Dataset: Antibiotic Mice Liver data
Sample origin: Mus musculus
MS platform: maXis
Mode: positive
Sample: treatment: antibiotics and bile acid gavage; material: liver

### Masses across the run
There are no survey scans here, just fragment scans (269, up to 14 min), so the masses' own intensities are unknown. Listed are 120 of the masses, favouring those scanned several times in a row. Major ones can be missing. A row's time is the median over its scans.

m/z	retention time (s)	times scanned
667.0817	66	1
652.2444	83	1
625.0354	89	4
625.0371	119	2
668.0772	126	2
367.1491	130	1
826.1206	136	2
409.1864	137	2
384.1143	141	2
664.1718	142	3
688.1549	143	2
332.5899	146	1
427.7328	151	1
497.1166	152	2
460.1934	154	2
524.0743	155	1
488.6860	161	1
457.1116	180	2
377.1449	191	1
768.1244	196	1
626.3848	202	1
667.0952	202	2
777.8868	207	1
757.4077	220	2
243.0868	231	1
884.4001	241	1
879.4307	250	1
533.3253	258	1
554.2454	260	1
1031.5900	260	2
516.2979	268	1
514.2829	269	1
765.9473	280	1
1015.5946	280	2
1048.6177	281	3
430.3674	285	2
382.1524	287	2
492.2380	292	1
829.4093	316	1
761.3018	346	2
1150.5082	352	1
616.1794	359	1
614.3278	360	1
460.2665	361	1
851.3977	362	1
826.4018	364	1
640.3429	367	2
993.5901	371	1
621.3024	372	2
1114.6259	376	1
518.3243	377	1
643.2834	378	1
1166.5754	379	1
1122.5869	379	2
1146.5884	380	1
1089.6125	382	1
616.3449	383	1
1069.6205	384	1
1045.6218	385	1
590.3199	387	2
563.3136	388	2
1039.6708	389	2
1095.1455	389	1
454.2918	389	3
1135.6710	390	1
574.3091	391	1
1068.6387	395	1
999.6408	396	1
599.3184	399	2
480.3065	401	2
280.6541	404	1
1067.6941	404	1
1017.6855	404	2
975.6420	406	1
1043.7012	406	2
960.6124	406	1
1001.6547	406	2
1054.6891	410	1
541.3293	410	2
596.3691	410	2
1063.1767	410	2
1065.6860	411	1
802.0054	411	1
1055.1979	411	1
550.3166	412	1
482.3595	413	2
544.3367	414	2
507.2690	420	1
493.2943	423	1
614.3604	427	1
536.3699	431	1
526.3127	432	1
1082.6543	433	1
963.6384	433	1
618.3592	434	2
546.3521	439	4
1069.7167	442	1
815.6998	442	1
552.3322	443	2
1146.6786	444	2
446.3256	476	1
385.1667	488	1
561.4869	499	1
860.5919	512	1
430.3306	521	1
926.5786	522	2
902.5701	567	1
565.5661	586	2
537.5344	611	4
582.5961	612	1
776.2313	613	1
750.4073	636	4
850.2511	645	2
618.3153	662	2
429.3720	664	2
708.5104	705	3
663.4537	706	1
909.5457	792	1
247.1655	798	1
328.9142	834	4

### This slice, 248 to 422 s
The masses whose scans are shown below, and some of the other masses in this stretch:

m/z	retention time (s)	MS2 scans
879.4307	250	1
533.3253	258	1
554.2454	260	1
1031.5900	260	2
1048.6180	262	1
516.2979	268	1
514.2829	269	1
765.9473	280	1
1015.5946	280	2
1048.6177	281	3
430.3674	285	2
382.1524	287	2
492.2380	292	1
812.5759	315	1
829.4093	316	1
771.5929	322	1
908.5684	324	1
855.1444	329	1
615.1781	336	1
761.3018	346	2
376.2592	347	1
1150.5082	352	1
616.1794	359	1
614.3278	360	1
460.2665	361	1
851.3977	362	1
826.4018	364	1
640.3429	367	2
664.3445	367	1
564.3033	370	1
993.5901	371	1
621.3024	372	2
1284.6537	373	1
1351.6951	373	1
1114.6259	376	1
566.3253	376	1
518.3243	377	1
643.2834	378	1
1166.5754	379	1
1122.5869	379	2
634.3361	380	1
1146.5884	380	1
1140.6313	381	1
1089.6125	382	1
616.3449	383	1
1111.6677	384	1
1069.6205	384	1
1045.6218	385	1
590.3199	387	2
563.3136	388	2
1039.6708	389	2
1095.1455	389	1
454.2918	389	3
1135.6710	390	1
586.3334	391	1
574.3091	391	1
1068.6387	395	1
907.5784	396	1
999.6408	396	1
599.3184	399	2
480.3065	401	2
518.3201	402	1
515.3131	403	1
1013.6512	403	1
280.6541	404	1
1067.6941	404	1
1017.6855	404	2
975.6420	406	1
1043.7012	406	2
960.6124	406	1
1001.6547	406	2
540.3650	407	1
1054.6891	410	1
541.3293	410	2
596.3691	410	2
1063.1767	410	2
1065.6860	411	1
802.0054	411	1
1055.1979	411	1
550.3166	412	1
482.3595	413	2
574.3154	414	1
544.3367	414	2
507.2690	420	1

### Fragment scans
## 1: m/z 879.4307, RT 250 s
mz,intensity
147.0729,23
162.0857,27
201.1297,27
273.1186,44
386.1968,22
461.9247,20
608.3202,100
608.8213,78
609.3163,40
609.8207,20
No formula scored well. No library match.

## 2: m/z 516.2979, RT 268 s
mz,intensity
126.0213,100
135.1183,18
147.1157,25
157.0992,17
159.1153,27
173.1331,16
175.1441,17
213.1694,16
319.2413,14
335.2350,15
Likely taurohyocholic acid, CC(CCC(=O)NCCS(=O)(=O)O)C1CCC2C3C(O)C(O)C4CC(O)CCC4(C)C3CCC12C or a close isomer (C26H45NO7S, [M+H]+). (p = 0.78). Class: Steroids and steroid derivatives.
Peaks:
126.0213 = C2H8NO3S+
147.1157 = C11H15+
173.1331 = C13H17+
319.2413 = C24H31+
335.2350 = C24H31O+
Chance of each structure for C26H45NO7S [M+H]+:
26% taurohyocholic acid, CC(CCC(=O)NCCS(=O)(=O)O)C1CCC2C3C(O)C(O)C4CC(O)CCC4(C)C3CCC12C
11% CC(CCC(=O)NCCS(=O)(=O)O)C1CCC2C3(O)CCC4CC(O)CCC4(C)C3CC(O)C12C
63% not listed

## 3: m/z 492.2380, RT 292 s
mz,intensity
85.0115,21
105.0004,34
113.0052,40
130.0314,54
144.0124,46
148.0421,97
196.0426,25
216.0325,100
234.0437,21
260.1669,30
C21H38N3O8S+; most likely C21H37N3O8S as [M+H]+. No structure assigned. (p = 0.93). Class: Carboxylic acids and derivatives.
Peaks:
105.0004 = C3H5O2S+
113.0052 = C5H5OS+
130.0314 = C5H8NOS+
148.0421 = C5H10NO2S+
196.0426 = C9H10NO2S+
216.0325 = C8H10NO4S+
234.0437 = C8H12NO5S+
260.1669 = C13H26NO2S+
Chance of each structure for C21H37N3O8S [M+H]+:
11% CCCCCCCCOC(=O)CCSCC(NC(=O)CCC(N)C(=O)O)C(=O)NCC(=O)O (in silico)
6% CCCCC(CC)COC(=O)CCSCC(NC(=O)CCC(N)C(=O)O)C(=O)NCC(=O)O (in silico)
83% not listed

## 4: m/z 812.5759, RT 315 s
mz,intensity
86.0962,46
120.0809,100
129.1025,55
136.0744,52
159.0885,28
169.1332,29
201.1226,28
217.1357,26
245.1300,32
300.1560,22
Small ions: 129.1025 C6H13N2O+, 120.0809 C8H10N+, 86.0962 C5H12N+. No formula scored well. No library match.

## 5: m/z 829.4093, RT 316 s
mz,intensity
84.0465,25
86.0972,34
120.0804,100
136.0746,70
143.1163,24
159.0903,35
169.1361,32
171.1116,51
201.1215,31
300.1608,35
Small ions: 120.0804 C8H10N+, 86.0972 C5H12N+. No formula scored well. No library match.

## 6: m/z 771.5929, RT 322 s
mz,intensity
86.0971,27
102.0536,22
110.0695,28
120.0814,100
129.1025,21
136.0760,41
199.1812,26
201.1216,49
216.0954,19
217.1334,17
Small ions: 136.0760 C8H10NO+, 129.1025 C6H13N2O+, 120.0814 C8H10N+, 86.0971 C5H12N+. No formula scored well. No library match.

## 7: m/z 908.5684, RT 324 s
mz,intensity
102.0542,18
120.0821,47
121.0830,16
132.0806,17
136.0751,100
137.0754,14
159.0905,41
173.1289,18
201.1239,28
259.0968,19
Small ions: 159.0905 C10H11N2+, 132.0806 C9H10N+, 102.0542 C4H8NO2+. No formula scored well. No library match.

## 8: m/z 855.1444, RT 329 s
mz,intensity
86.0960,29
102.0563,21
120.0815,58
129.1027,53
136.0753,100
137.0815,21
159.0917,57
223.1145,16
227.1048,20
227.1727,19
Small ions: 129.1027 C6H13N2O+, 120.0815 C8H10N+, 86.0960 C5H12N+. No formula scored well. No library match.

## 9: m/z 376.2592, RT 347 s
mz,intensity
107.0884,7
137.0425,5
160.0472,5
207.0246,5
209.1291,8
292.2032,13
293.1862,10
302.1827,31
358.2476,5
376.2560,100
Best ion formula, uncertain: C21H34N3O3+. The call may need more than this one scan.

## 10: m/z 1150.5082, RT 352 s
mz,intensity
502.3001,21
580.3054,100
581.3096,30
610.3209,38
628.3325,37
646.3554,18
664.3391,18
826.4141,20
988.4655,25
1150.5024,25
No formula scored well. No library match.

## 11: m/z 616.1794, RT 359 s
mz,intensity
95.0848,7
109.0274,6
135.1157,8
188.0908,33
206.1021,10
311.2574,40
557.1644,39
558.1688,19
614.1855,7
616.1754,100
Small ions: 95.0848 C7H11+. No formula scored well. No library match.

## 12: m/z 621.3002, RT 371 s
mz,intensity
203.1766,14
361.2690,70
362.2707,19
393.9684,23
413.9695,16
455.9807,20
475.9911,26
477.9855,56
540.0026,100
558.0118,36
The ion is C29H50O12P+. Some main peaks are unassigned, so the spectrum may be mixed.

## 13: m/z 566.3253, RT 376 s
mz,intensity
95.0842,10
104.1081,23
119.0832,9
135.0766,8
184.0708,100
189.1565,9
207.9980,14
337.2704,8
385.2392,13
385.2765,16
Tentative formulas, best first: C29H48N3O6S+, score 0.14. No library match.

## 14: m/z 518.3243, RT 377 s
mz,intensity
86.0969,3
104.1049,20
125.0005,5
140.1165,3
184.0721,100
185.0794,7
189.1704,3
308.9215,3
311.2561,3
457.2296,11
C26H49NO7P+; most likely C26H48NO7P as [M+H]+. No structure assigned. (p = 0.89). Class: Glycerophospholipids. A better scan would help confirm this.
Peaks:
125.0005 = C2H6O4P+
184.0721 = C5H15NO4P+
185.0794 = C9H13O4+

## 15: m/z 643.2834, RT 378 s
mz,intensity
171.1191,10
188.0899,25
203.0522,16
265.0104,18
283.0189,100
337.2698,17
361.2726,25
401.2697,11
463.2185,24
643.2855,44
Likely the lipid LPI 20:4 (C29H49O12P, [M+Na]+). (p = 0.76).
Peaks:
203.0522 = C6H12NaO6+
337.2698 = C19H38NaO3+
401.2697 = C25H37O4+
643.2855 = C29H49NaO12P+ precursor

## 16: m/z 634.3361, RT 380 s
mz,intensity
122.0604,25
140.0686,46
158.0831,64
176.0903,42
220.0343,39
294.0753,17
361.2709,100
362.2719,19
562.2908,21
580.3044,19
Precursor loses 3 H2O to 580.3044. Small ions: 122.0604 C7H8NO+. No formula scored well. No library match.

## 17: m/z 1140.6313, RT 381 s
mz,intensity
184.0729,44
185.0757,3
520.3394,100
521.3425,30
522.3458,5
Best ion formula, uncertain: C60H97NNaO14P2+. Another ion of the same compound would help confirm this. Some main peaks are unassigned, so the spectrum may be mixed.

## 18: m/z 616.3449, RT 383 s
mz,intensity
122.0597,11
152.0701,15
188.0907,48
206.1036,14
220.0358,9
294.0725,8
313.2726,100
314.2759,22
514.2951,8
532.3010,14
C27H55NO12P+; most likely C27H54NO12P as [M+H]+. No structure assigned. (p = 0.91). Class: Glycerophospholipids.
Peaks:
122.0597 = C7H8NO+
152.0701 = C8H10NO2+
188.0907 = C8H14NO4+
220.0358 = C7H11NO5P+
294.0725 = C10H17NO7P+
313.2726 = C19H37O3+
532.3010 = C26H47NO8P+
Chance of each structure for C27H54NO12P [M+H]+:
41% CCCCCCCCCCCCCCCC(=O)OCC(O)COP(=O)(O)OCCNCC1(O)OCC(O)C(O)C1O
13% CCCCCCCCCCCCCCCC(=O)OC(CO)COP(=O)(O)OCCNCC1(O)OCC(O)C(O)C1O
46% not listed

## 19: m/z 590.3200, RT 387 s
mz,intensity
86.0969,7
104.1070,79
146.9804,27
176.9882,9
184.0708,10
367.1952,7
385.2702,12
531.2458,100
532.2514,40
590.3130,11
A weak lead: LPC 22:6, C30H50NO7P, [M+Na]+. (p = 0.60).
Peaks:
86.0969 = C5H12N+
104.1070 = C5H14NO+
531.2458 = C27H41NaO7P+ (C3H9N lost)

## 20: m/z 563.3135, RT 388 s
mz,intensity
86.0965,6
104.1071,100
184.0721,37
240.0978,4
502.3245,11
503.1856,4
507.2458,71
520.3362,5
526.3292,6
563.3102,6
Small ions: 104.1071 C5H14NO+, 86.0965 C5H12N+. No formula scored well. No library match.

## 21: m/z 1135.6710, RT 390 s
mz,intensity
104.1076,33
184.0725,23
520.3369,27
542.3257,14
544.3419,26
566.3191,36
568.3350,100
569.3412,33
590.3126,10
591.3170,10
Comes out with scan 19, and together they fit one molecule, C30H50NO7P, as [M+Na]+ there and [2M+H]+ here. So this ion is probably C60H101N2O14P2+.

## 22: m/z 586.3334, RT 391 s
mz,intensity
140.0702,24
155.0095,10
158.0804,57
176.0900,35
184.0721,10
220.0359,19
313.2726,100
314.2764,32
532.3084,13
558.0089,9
C26H53NO11P+; most likely C26H52NO11P as [M+H]+. No structure assigned. (p = 0.74).
Peaks:
140.0702 = C7H10NO2+
155.0095 = C3H8O5P+
158.0804 = C7H12NO3+
184.0721 = C5H15NO4P+
220.0359 = C7H11NO5P+
313.2726 = C19H37O3+

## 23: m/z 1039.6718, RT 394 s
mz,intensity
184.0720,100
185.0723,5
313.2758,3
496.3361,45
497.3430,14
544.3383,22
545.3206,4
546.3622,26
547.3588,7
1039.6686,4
Likely the lipid LPC 18:2 (C26H50NO7P, [2M+H]+). Another ion of the same compound would help confirm this. (p = 0.84).
Peaks:
184.0720 = C5H15NO4P+
496.3361 = C24H51NO7P+
1039.6686 = C52H101N2O14P2+ precursor

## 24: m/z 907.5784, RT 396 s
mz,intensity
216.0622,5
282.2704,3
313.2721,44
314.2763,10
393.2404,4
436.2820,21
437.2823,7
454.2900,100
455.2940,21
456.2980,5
The ion is C42H89N2O14P2+. (p = 1.00). Class: Glycerophospholipids.
Peaks:
216.0622 = C5H15NO6P+
313.2721 = C19H37O3+

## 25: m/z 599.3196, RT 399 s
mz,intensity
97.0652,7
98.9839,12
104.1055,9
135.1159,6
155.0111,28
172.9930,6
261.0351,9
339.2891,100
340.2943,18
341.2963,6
C27H52O12P+; most likely C27H51O12P as [M+H]+. No structure assigned. (p = 0.94). Class: Glycerophospholipids.
Peaks:
97.0652 = C6H9O+
98.9839 = H4O4P+
135.1159 = C10H15+
261.0351 = C6H14O9P+
339.2891 = C21H39O3+

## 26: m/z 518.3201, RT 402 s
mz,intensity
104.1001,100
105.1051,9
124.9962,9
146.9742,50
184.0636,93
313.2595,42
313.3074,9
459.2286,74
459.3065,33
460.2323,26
The ion is C24H50NNaO7P+. A better scan would help confirm this. Some main peaks are unassigned, so the spectrum may be mixed.

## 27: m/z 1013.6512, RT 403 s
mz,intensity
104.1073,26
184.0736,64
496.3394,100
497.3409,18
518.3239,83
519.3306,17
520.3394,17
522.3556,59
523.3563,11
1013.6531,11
The ion is C48H100N2NaO14P2+. (p = 0.96). Class: Glycerophospholipids.
Peaks:
104.1073 = C5H14NO+
1013.6531 = C48H100N2NaO14P2+ precursor

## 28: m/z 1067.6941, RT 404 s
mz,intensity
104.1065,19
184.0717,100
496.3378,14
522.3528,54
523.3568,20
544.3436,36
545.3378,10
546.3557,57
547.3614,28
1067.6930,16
Best ion formula, uncertain: C54H105N2O14P2+. Another ion of the same compound would help confirm this. Some main peaks are unassigned, so the spectrum may be mixed.

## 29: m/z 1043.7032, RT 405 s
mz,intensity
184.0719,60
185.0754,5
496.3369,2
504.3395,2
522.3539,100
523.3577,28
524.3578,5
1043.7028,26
The ion is C52H105N2O14P2+. Some main peaks are unassigned, so the spectrum may be mixed.

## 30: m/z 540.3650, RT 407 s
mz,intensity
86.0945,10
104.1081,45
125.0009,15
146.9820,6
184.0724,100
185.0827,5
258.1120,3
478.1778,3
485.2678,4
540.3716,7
A weak lead: LPC 18:0;O, C26H54NO8P, [M+H]+. A better scan would help confirm this. (p = 0.77).
Peaks:
184.0724 = C5H15NO4P+

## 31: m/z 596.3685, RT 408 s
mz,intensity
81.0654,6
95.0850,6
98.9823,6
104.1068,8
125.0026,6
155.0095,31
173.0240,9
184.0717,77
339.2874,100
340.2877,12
lysophosphatidylcholine; LPC 24:6; C32H54NO7P; [M+H]+.
Peaks:
95.0850 = C7H11+
104.1068 = C5H14NO+
155.0095 = C3H8O5P+
184.0717 = C5H15NO4P+
339.2874 = C21H39O3+

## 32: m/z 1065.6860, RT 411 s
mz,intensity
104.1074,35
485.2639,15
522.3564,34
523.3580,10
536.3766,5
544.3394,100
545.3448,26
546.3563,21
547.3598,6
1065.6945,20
The ion is C52H104N2NaO14P2+. Some main peaks are unassigned, so the spectrum may be mixed.

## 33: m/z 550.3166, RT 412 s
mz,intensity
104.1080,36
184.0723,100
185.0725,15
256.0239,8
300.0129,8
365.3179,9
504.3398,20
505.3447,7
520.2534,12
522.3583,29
Best ion formula, uncertain: C26H49NO9P+. A better scan would help confirm this. (p = 0.86).
Peaks:
184.0723 = C5H15NO4P+
365.3179 = C20H46O3P+

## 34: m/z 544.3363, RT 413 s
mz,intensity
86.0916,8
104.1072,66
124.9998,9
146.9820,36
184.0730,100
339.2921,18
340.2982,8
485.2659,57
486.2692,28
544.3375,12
The ion is C26H52NNaO7P+. (p = 0.95). Class: Glycerophospholipids.
Peaks:
104.1072 = C5H14NO+
146.9820 = C2H5NaO4P+
339.2921 = C24H37N+•
544.3375 = C26H52NNaO7P+ precursor

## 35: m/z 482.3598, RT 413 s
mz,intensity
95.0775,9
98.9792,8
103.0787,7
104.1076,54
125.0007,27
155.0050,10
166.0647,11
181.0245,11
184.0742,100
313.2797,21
The ion is C24H53NO6P+.

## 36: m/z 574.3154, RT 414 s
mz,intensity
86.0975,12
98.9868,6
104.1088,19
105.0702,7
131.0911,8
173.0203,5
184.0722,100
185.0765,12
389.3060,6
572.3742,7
C28H49NO9P+; most likely C28H48NO9P as [M+H]+. No structure assigned. (p = 0.86). Class: Glycerophospholipids.
Peaks:
105.0702 = C8H9+
173.0203 = C3H10O6P+
184.0722 = C5H15NO4P+
389.3060 = C25H41O3+

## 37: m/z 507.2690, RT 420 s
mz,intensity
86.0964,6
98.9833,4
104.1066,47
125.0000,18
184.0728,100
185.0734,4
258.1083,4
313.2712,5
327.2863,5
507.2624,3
Small ions: 104.1066 C5H14NO+, 86.0964 C5H12N+. No formula scored well. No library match.

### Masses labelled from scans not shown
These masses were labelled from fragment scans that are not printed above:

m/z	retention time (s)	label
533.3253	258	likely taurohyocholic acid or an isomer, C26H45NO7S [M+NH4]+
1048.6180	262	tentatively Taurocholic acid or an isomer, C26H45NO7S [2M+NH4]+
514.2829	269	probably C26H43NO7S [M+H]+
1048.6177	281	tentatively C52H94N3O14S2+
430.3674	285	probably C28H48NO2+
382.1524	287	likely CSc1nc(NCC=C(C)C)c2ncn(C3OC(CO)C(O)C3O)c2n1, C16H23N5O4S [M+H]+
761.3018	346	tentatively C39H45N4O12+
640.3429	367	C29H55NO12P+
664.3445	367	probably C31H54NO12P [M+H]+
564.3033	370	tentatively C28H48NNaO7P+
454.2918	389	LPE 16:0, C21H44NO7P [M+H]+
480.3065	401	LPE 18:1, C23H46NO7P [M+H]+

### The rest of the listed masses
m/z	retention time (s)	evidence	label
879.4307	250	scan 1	unknown
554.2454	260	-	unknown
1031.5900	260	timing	probably [2M+H]+ of the molecule that gives 1048.6180 (tentatively Taurocholic acid or an isomer)
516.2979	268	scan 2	likely taurohyocholic acid or an isomer, C26H45NO7S [M+H]+
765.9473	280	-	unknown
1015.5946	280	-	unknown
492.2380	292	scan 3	probably C21H37N3O8S [M+H]+
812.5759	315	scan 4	unknown
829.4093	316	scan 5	unknown
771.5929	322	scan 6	unknown
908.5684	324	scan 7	unknown
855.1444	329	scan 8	unknown
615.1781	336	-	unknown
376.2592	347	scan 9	tentatively C21H34N3O3+
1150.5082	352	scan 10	unknown
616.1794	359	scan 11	unknown
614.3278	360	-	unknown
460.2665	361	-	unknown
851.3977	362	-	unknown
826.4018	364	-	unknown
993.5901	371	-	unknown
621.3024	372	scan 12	probably C29H50O12P+ (the spectrum may be mixed)
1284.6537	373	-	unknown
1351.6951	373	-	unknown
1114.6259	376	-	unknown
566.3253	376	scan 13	unknown
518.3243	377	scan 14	probably C26H48NO7P [M+H]+
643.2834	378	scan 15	likely LPI 20:4, C29H49O12P [M+Na]+
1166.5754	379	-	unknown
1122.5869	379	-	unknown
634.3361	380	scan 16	unknown
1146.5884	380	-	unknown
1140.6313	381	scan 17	tentatively C60H97NNaO14P2+ (the spectrum may be mixed)
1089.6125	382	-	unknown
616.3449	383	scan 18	probably C27H54NO12P [M+H]+
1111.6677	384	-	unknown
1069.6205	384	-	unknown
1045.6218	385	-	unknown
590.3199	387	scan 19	tentatively LPC 22:6, C30H50NO7P [M+Na]+
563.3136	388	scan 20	unknown
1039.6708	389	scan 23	likely LPC 18:2, C26H50NO7P [2M+H]+
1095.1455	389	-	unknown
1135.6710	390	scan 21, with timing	probably [2M+H]+ of the molecule that gives 590.3199 (tentatively LPC 22:6)
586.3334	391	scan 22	probably C26H52NO11P [M+H]+
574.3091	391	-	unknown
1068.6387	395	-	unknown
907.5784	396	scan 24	C42H89N2O14P2+
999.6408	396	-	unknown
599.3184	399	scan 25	probably C27H51O12P [M+H]+
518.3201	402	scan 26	probably C24H50NNaO7P+ (the spectrum may be mixed)
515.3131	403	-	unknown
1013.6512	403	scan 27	C48H100N2NaO14P2+
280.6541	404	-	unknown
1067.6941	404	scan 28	tentatively C54H105N2O14P2+ (the spectrum may be mixed)
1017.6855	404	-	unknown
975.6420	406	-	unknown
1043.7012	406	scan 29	probably C52H105N2O14P2+ (the spectrum may be mixed)
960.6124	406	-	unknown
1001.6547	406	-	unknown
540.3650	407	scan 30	tentatively LPC 18:0;O, C26H54NO8P [M+H]+
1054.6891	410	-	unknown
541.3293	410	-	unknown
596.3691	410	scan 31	LPC 24:6, C32H54NO7P [M+H]+
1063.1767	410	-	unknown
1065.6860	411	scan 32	probably C52H104N2NaO14P2+ (the spectrum may be mixed)
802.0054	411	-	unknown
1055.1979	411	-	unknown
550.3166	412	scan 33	tentatively C26H49NO9P+
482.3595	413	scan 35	probably C24H53NO6P+
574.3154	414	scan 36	probably C28H48NO9P [M+H]+
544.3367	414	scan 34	C26H52NNaO7P+
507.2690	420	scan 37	unknown

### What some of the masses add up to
- At 262 s, 2 masses probably come from one molecule, tentatively Taurocholic acid or an isomer (C26H45NO7S): 1048.6180 [2M+NH4]+ and 1031.5900 [2M+H]+.
- At 387 s, 2 masses probably come from one molecule, tentatively LPC 22:6 (C30H50NO7P): 590.3199 [M+Na]+ and 1135.6710 [2M+H]+.